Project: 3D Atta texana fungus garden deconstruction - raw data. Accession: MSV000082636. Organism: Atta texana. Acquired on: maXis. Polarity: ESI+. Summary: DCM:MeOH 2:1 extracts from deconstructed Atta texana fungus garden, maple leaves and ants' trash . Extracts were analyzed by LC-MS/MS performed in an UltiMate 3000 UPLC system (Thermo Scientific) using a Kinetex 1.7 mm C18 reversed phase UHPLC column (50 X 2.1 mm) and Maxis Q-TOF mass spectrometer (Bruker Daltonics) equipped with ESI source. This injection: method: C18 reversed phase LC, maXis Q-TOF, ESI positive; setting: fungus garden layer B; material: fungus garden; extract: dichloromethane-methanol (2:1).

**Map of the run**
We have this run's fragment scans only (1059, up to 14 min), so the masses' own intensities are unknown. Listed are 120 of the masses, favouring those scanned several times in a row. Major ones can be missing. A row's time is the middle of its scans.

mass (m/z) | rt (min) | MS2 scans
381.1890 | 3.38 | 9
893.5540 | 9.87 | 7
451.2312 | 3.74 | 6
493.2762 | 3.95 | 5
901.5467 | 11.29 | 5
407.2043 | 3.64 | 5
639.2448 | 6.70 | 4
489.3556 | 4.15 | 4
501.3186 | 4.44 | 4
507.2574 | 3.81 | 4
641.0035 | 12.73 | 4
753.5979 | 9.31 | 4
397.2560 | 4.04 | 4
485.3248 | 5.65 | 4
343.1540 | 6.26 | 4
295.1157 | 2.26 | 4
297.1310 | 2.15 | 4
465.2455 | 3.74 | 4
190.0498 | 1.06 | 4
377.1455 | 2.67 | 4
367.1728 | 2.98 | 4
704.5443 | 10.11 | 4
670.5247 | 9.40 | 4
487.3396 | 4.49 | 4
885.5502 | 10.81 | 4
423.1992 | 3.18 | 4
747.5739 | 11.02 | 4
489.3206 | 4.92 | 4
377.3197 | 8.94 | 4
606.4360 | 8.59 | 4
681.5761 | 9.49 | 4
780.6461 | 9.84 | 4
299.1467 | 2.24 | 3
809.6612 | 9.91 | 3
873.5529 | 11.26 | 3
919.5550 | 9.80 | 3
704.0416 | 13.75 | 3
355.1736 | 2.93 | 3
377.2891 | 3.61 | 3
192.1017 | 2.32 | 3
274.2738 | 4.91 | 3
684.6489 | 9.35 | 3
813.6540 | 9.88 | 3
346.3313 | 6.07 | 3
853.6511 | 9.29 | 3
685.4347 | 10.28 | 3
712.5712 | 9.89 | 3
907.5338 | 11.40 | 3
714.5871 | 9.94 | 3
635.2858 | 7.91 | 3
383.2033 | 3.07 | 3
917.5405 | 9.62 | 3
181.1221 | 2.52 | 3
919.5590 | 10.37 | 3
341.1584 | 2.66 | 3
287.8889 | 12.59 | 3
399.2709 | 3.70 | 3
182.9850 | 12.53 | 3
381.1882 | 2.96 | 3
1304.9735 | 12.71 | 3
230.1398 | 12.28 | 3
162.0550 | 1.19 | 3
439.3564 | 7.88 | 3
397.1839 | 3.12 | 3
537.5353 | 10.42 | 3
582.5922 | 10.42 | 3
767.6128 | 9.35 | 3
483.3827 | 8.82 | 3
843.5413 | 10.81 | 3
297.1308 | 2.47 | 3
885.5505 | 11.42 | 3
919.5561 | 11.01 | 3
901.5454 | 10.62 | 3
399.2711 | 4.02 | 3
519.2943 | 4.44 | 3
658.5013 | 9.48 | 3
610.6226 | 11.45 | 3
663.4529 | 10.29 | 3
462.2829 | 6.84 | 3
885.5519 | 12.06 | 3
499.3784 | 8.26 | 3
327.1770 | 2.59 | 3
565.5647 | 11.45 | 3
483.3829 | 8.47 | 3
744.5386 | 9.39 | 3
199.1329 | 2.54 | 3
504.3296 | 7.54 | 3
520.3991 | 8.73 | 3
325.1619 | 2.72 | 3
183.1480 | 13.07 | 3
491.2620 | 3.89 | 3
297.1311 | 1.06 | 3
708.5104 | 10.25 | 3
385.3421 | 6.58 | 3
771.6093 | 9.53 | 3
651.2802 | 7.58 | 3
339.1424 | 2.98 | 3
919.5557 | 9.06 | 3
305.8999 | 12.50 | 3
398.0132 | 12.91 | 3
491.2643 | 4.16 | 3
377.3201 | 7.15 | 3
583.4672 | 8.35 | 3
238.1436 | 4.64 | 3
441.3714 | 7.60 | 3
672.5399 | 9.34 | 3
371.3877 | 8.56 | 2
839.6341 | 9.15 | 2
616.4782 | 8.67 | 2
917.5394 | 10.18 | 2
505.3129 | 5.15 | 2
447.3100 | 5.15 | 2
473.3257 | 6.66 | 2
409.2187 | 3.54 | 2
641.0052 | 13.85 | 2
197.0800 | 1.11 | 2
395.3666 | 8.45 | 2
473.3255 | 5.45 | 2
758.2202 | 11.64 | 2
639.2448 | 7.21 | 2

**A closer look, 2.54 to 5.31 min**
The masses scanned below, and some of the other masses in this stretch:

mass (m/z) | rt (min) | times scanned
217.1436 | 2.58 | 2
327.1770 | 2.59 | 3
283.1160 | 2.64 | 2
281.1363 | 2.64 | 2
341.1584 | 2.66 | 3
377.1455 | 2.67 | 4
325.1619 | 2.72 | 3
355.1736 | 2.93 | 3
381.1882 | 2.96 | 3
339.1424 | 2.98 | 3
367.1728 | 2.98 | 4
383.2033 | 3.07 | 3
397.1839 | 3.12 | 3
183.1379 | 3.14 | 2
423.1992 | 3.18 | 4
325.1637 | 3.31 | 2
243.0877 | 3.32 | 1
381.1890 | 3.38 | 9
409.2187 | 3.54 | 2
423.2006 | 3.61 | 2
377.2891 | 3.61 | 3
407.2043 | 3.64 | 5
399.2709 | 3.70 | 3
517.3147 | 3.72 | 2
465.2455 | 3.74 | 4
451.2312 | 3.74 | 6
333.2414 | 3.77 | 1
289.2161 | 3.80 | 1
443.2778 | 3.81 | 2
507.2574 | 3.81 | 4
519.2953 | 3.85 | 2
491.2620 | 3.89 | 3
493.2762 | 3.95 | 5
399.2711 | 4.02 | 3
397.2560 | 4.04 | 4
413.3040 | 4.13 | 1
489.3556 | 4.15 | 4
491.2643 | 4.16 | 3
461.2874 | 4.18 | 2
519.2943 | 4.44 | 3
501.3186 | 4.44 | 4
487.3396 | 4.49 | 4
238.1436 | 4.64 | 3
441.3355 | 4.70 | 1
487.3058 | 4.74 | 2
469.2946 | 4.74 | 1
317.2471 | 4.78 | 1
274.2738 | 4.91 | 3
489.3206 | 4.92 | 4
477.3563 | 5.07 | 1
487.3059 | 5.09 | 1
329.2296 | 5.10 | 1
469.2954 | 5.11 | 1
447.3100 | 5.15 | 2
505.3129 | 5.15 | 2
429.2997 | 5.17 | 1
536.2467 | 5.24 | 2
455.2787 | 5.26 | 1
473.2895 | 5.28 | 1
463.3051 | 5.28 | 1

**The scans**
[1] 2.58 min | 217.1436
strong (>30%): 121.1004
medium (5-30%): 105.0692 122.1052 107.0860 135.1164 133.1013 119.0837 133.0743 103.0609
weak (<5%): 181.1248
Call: Likely formula C11H20O4 ([M+H]+, ion C11H21O4+).
Assigned peaks: 135.1164 = C10H15+; 133.1013 = C10H13+; 121.1004 = C9H13+; 107.0860 = C8H11+; 105.0692 = C8H9+

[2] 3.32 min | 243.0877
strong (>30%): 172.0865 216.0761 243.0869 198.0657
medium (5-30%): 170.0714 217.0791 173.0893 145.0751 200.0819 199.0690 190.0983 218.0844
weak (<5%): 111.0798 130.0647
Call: C12H10N4O2, seen as [M+H]+. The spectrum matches lumichrome, Cc1cc2nc3[nH]c(=O)[nH]c(=O)c3nc2cc1C (MSI level 2).
Assigned peaks: 243.0869 = C12H11N4O2+ (precursor); 216.0761 = C11H10N3O2+ (loss of HCN); 200.0819 = C11H10N3O+ (loss of HNCO); 198.0657 = C11H8N3O+ (loss of CH3NO); 172.0865 = C10H10N3+ (loss of C2HNO2); 170.0714 = C10H8N3+ (loss of C2H3NO2); 145.0751 = C9H9N2+ (loss of C3H2N2O2); 130.0647 = C9H8N+ (loss of C3H3N3O2)

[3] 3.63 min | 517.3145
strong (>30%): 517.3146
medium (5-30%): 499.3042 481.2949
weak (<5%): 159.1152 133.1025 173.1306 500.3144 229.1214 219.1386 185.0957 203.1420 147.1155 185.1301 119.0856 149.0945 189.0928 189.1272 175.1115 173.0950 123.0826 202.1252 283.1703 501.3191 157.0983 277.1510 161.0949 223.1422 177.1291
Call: Ion formula C30H45O7+; adduct and structure open.
Assigned peaks: 517.3146 = C30H45O7+ (precursor); 500.3144 = C30H44O6+•; 499.3042 = C30H43O6+ (loss of H2O); 481.2949 = C30H41O5+ (loss of 2 H2O); 283.1703 = C19H23O2+; 229.1214 = C15H17O2+; 219.1386 = C14H19O2+; 203.1420 = C14H19O+; 189.1272 = C13H17O+; 185.0957 = C13H13O+; 175.1115 = C12H15O+; 173.0950 = C12H13O+; 119.0856 = C9H11+

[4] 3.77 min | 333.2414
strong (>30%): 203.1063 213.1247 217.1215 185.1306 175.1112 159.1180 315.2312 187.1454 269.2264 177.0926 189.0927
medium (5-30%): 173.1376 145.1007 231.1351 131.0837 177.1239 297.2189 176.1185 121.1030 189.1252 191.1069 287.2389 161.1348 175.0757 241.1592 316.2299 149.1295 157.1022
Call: Ion formula C21H33O3+; adduct and structure open.

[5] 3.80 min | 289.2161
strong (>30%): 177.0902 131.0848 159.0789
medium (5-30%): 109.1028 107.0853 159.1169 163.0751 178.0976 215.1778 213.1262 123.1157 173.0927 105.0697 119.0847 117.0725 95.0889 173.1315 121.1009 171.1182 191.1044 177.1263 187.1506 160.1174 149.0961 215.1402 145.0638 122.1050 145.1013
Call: Ion formula C19H29O2+; adduct and structure open.
Assigned peaks: 177.1263 = C12H17O+ (loss of C7H12O); 177.0902 = C11H13O2+ (loss of C8H16); 173.1315 = C13H17+ (loss of C6H12O2); 163.0751 = C10H11O2+ (loss of C9H18); 159.1169 = C12H15+ (loss of C7H14O2); 149.0961 = C10H13O+ (loss of C9H16O); 145.1013 = C11H13+ (loss of C8H16O2); 145.0638 = C10H9O+ (loss of C9H20O); 131.0848 = C10H11+ (loss of C9H18O2); 121.1009 = C9H13+ (loss of C10H16O2); 119.0847 = C9H11+ (loss of C10H18O2); 107.0853 = C8H11+ (loss of C11H18O2); 105.0697 = C8H9+ (loss of C11H20O2)

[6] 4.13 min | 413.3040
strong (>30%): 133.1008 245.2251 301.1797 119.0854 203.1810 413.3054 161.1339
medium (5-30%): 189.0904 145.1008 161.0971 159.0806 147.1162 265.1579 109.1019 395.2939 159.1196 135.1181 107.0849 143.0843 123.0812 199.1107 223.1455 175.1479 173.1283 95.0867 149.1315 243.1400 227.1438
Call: Ion formula C27H41O3+; adduct and structure open.
Assigned peaks: 413.3054 = C27H41O3+ (precursor); 395.2939 = C27H39O2+ (loss of H2O); 301.1797 = C19H25O3+ (loss of C8H16); 245.2251 = C18H29+ (loss of C9H12O3); 227.1438 = C16H19O+ (loss of C11H22O2); 199.1107 = C14H15O+; 189.0904 = C12H13O2+; 175.1479 = C13H19+; 159.0806 = C11H11O+; 149.1315 = C11H17+; 147.1162 = C11H15+; 145.1008 = C11H13+; 133.1008 = C10H13+; 123.0812 = C8H11O+; 119.0854 = C9H11+; 109.1019 = C8H13+; 107.0849 = C8H11+

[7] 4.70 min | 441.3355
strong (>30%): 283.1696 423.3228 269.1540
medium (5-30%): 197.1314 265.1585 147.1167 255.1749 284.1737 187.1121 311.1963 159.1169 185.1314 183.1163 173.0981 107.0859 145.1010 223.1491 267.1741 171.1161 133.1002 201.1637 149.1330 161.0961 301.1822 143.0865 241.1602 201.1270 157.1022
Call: Ion formula C29H45O3+; adduct and structure open.
Assigned peaks: 283.1696 = C19H23O2+ (loss of C10H22O); 269.1540 = C18H21O2+ (loss of C11H24O); 267.1741 = C19H23O+ (loss of C10H22O2); 255.1749 = C18H23O+ (loss of C11H22O2); 201.1637 = C15H21+; 201.1270 = C14H17O+; 197.1314 = C15H17+; 187.1121 = C13H15O+; 185.1314 = C14H17+; 183.1163 = C14H15+; 171.1161 = C13H15+; 161.0961 = C11H13O+; 159.1169 = C12H15+; 149.1330 = C11H17+; 147.1167 = C11H15+; 145.1010 = C11H13+; 133.1002 = C10H13+; 107.0859 = C8H11+

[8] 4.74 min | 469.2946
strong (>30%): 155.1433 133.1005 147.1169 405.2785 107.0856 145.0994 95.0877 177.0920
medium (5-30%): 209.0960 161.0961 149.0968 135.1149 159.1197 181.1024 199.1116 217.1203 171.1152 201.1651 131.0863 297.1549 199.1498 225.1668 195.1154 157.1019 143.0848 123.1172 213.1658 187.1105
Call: Ion formula C29H41O5+; adduct and structure open.
Assigned peaks: 405.2785 = C28H37O2+ (loss of CH2O2 + H2O); 209.0960 = C15H13O+; 199.1116 = C14H15O+; 161.0961 = C11H13O+; 157.1019 = C12H13+; 155.1433 = C10H19O+; 149.0968 = C10H13O+; 147.1169 = C11H15+; 143.0848 = C11H11+; 133.1005 = C10H13+; 131.0863 = C10H11+; 123.1172 = C9H15+; 107.0856 = C8H11+

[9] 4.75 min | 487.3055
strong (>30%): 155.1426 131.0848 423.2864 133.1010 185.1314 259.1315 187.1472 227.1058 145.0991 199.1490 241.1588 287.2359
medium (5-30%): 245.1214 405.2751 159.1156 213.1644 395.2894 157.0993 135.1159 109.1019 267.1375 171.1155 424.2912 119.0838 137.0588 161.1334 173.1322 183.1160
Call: Ion formula C29H43O6+; adduct and structure open.
Assigned peaks: 287.2359 = C20H31O+; 267.1375 = C18H19O2+; 259.1315 = C16H19O3+; 241.1588 = C17H21O+; 227.1058 = C15H15O2+; 213.1644 = C16H21+; 187.1472 = C14H19+; 185.1314 = C14H17+; 183.1160 = C14H15+; 173.1322 = C13H17+; 155.1426 = C10H19O+; 137.0588 = C8H9O2+; 135.1159 = C10H15+; 133.1010 = C10H13+; 131.0848 = C10H11+; 109.1019 = C8H13+

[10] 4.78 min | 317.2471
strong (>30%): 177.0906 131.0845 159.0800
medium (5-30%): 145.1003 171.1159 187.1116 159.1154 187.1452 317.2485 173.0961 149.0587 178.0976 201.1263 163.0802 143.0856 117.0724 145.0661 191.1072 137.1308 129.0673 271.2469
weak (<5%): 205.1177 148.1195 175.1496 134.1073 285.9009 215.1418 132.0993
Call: Ion formula C21H33O2+; adduct and structure open.
Assigned peaks: 317.2485 = C21H33O2+ (precursor); 215.1418 = C15H19O+ (loss of C6H14O); 201.1263 = C14H17O+ (loss of C7H16O); 191.1072 = C12H15O2+ (loss of C9H18); 187.1116 = C13H15O+ (loss of C8H18O); 177.0906 = C11H13O2+ (loss of C10H20); 173.0961 = C12H13O+ (loss of C9H20O); 171.1159 = C13H15+ (loss of C8H18O2); 159.0800 = C11H11O+ (loss of C10H22O); 149.0587 = C9H9O2+ (loss of C12H24); 145.1003 = C11H13+ (loss of C10H20O2); 143.0856 = C11H11+ (loss of C10H22O2); 131.0845 = C10H11+ (loss of C11H22O2)

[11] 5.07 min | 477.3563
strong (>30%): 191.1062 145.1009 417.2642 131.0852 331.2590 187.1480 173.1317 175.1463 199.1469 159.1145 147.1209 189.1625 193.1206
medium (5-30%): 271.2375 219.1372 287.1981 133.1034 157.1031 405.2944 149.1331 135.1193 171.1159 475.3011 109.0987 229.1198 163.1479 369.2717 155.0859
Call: Ion formula C29H49O5+; adduct and structure open.

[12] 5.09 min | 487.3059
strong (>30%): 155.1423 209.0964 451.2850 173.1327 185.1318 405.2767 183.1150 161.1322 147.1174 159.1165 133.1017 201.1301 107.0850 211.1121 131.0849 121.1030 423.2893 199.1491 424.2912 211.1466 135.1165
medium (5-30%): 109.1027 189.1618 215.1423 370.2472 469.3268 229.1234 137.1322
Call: Ion formula probably C29H43O6+. This scan alone may not settle the call.
Assigned peaks: 451.2850 = C29H39O4+ (loss of 2 H2O); 423.2893 = C28H39O3+ (loss of CH2O2 + H2O); 405.2767 = C28H37O2+; 215.1423 = C15H19O+; 211.1121 = C15H15O+; 209.0964 = C15H13O+; 185.1318 = C14H17+; 173.1327 = C13H17+; 161.1322 = C12H17+; 159.1165 = C12H15+; 155.1423 = C10H19O+; 147.1174 = C11H15+; 137.1322 = C10H17+; 135.1165 = C10H15+; 133.1017 = C10H13+; 131.0849 = C10H11+; 107.0850 = C8H11+

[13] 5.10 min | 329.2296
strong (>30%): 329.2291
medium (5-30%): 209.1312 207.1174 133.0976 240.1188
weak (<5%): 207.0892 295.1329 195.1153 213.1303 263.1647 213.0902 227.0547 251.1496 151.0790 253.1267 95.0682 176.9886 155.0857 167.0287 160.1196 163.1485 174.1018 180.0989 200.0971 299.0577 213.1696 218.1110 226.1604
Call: By mass alone: 163.1485 C12H19+, 155.0857 C12H11+.

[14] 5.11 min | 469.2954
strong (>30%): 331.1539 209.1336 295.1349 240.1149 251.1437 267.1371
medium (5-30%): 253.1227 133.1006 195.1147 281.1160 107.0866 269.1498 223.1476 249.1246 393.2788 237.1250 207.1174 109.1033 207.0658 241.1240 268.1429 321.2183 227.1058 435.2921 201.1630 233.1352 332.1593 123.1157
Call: Ion formula probably C29H41O5+.
Assigned peaks: 393.2788 = C27H37O2+ (loss of C2H4O3); 331.1539 = C19H23O5+ (loss of C10H18); 281.1160 = C18H17O3+ (loss of C11H24O2); 267.1371 = C18H19O2+; 253.1227 = C17H17O2+; 251.1437 = C18H19O+; 240.1149 = C16H16O2+•; 227.1058 = C15H15O2+; 223.1476 = C17H19+; 207.1174 = C16H15+; 207.0658 = C11H11O4+; 201.1630 = C15H21+; 133.1006 = C10H13+

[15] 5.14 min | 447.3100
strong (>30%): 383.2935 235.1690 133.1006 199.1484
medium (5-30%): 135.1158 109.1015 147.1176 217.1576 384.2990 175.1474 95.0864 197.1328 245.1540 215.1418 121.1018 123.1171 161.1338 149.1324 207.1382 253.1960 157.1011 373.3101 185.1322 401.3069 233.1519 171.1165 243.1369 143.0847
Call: Ion formula C27H43O5+; adduct and structure open.
Assigned peaks: 383.2935 = C26H39O2+ (loss of CH2O2 + H2O); 373.3101 = C25H41O2+ (loss of C2H2O3); 253.1960 = C19H25+ (loss of C8H18O5); 245.1540 = C16H21O2+; 243.1369 = C16H19O2+; 235.1690 = C15H23O2+; 217.1576 = C15H21O+; 215.1418 = C15H19O+; 207.1382 = C13H19O2+; 199.1484 = C15H19+; 197.1328 = C15H17+; 185.1322 = C14H17+; 175.1474 = C13H19+; 171.1165 = C13H15+; 157.1011 = C12H13+; 149.1324 = C11H17+; 147.1176 = C11H15+; 143.0847 = C11H11+; 135.1158 = C10H15+; 133.1006 = C10H13+; 123.1171 = C9H15+; 121.1018 = C9H13+; 109.1015 = C8H13+; 95.0864 = C7H11+

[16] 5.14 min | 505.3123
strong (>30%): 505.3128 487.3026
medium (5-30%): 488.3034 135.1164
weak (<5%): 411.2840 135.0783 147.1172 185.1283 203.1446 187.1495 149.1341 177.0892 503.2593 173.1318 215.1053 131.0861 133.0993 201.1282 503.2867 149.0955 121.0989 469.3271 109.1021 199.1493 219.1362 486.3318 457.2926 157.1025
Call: Ion formula probably C27H46NaO7+. Likely class: Steroids and steroid derivatives.
Assigned peaks: 505.3128 = C27H46NaO7+ (precursor); 487.3026 = C27H44NaO6+ (loss of H2O); 457.2926 = C26H42NaO5+ (loss of CH4O2); 219.1362 = C12H20NaO2+; 215.1053 = C14H15O2+; 201.1282 = C14H17O+; 177.0892 = C9H14NaO2+; 173.1318 = C13H17+; 149.0955 = C10H13O+; 147.1172 = C11H15+; 135.1164 = C10H15+; 135.0783 = C7H12NaO+; 131.0861 = C10H11+

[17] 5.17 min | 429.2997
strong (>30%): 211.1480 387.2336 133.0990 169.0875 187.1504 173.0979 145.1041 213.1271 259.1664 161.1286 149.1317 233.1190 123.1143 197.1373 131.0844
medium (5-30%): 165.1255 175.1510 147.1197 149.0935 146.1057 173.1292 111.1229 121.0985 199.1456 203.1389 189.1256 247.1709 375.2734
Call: Ion formula C27H41O4+; adduct and structure open. Some main peaks are unassigned, so the spectrum may be mixed.

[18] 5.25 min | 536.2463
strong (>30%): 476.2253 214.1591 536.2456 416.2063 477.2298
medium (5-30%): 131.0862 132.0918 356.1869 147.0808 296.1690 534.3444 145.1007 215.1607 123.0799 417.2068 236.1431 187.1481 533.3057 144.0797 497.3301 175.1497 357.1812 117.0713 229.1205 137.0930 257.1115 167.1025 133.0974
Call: Precursor loses C2H4O2 to 476.2253. By mass alone: 145.1007 C11H13+, 131.0862 C10H11+.

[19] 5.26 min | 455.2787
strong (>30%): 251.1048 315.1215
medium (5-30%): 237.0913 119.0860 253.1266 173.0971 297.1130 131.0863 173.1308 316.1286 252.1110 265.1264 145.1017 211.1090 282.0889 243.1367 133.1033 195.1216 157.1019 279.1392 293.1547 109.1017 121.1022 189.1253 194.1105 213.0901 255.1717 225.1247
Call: Ion formula probably C28H39O5+.
Assigned peaks: 316.1286 = C18H20O5+•; 315.1215 = C18H19O5+ (loss of C10H20); 297.1130 = C18H17O4+ (loss of C10H22O); 293.1547 = C20H21O2+ (loss of C8H18O3); 282.0889 = C17H14O4+•; 279.1392 = C19H19O2+ (loss of C9H20O3); 243.1367 = C16H19O2+; 237.0913 = C16H13O2+; 213.0901 = C14H13O2+; 195.1216 = C8H19O5+; 157.1019 = C12H13+; 145.1017 = C11H13+; 131.0863 = C10H11+; 119.0860 = C9H11+; 109.1017 = C8H13+

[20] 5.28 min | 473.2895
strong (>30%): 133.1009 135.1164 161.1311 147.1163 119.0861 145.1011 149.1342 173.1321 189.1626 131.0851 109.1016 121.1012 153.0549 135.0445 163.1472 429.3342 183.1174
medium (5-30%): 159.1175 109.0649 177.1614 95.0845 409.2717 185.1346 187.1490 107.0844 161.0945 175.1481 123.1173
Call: Ion formula C28H41O6+; adduct and structure open.
Assigned peaks: 409.2717 = C27H37O3+ (loss of CH2O2 + H2O); 183.1174 = C14H15+; 175.1481 = C13H19+; 173.1321 = C13H17+; 163.1472 = C12H19+; 159.1175 = C12H15+; 153.0549 = C8H9O3+; 147.1163 = C11H15+; 145.1011 = C11H13+; 135.1164 = C10H15+; 135.0445 = C8H7O2+; 133.1009 = C10H13+; 131.0851 = C10H11+; 123.1173 = C9H15+; 121.1012 = C9H13+; 119.0861 = C9H11+; 109.1016 = C8H13+; 109.0649 = C7H9O+; 95.0845 = C7H11+

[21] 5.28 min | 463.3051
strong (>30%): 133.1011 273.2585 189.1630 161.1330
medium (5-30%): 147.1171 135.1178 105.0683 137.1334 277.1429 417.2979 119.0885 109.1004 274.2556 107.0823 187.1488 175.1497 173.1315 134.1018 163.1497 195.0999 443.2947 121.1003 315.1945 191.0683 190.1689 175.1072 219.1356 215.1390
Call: Ion formula C27H43O6+; adduct and structure open.
Assigned peaks: 417.2979 = C26H41O4+ (loss of CH2O2); 315.1945 = C20H27O3+ (loss of C7H16O3); 277.1429 = C16H21O4+ (loss of C11H22O2); 273.2585 = C20H33+ (loss of C7H10O6); 189.1630 = C14H21+; 187.1488 = C14H19+; 173.1315 = C13H17+; 161.1330 = C12H17+; 147.1171 = C11H15+; 133.1011 = C10H13+; 121.1003 = C9H13+; 109.1004 = C8H13+

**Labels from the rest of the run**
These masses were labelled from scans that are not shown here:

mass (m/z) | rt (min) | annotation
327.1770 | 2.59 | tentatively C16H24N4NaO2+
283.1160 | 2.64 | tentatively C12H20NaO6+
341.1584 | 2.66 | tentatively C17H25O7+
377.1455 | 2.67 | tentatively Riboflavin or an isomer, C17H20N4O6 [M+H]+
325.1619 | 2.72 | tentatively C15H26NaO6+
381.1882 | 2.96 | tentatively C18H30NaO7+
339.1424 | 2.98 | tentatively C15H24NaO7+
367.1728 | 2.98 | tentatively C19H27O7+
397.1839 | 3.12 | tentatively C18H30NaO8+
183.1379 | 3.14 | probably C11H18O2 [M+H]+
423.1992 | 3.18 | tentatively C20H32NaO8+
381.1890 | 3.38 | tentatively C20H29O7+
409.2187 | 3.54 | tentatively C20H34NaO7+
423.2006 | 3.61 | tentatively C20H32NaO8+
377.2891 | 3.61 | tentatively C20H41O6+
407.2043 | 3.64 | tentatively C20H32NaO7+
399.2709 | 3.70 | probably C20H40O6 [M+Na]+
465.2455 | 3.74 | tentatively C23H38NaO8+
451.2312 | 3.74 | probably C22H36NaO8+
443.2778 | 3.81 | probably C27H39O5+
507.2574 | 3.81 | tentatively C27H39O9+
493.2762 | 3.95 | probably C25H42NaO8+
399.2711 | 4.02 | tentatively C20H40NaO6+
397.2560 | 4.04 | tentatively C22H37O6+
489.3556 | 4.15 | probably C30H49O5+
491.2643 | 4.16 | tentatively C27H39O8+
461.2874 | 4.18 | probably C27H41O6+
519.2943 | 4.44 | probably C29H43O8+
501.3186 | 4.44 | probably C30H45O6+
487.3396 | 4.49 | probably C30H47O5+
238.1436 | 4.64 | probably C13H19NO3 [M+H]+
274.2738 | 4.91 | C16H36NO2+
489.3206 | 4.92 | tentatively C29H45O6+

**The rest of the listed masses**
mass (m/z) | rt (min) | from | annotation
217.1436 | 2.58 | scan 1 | probably C11H20O4 [M+H]+
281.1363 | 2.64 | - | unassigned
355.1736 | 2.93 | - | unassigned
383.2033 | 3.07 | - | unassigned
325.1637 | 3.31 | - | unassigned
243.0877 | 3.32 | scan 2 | putatively lumichrome, C12H10N4O2 [M+H]+
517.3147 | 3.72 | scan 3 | C30H45O7+
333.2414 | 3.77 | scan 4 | probably C21H33O3+
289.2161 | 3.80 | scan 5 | C19H29O2+
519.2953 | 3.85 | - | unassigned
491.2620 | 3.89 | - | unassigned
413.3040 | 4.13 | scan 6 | C27H41O3+
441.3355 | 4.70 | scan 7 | C29H45O3+
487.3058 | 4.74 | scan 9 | C29H43O6+
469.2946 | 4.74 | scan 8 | C29H41O5+
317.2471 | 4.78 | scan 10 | C21H33O2+
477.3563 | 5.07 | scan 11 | probably C29H49O5+
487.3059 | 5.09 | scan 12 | tentatively C29H43O6+
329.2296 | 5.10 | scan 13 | unassigned
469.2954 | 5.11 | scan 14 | tentatively C29H41O5+
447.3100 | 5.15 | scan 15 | C27H43O5+
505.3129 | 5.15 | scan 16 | tentatively C27H46NaO7+
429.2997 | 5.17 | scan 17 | probably C27H41O4+ (the spectrum may be mixed)
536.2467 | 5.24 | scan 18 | unassigned
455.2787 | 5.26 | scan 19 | tentatively C28H39O5+
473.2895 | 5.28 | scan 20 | C28H41O6+
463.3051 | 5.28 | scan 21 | C27H43O6+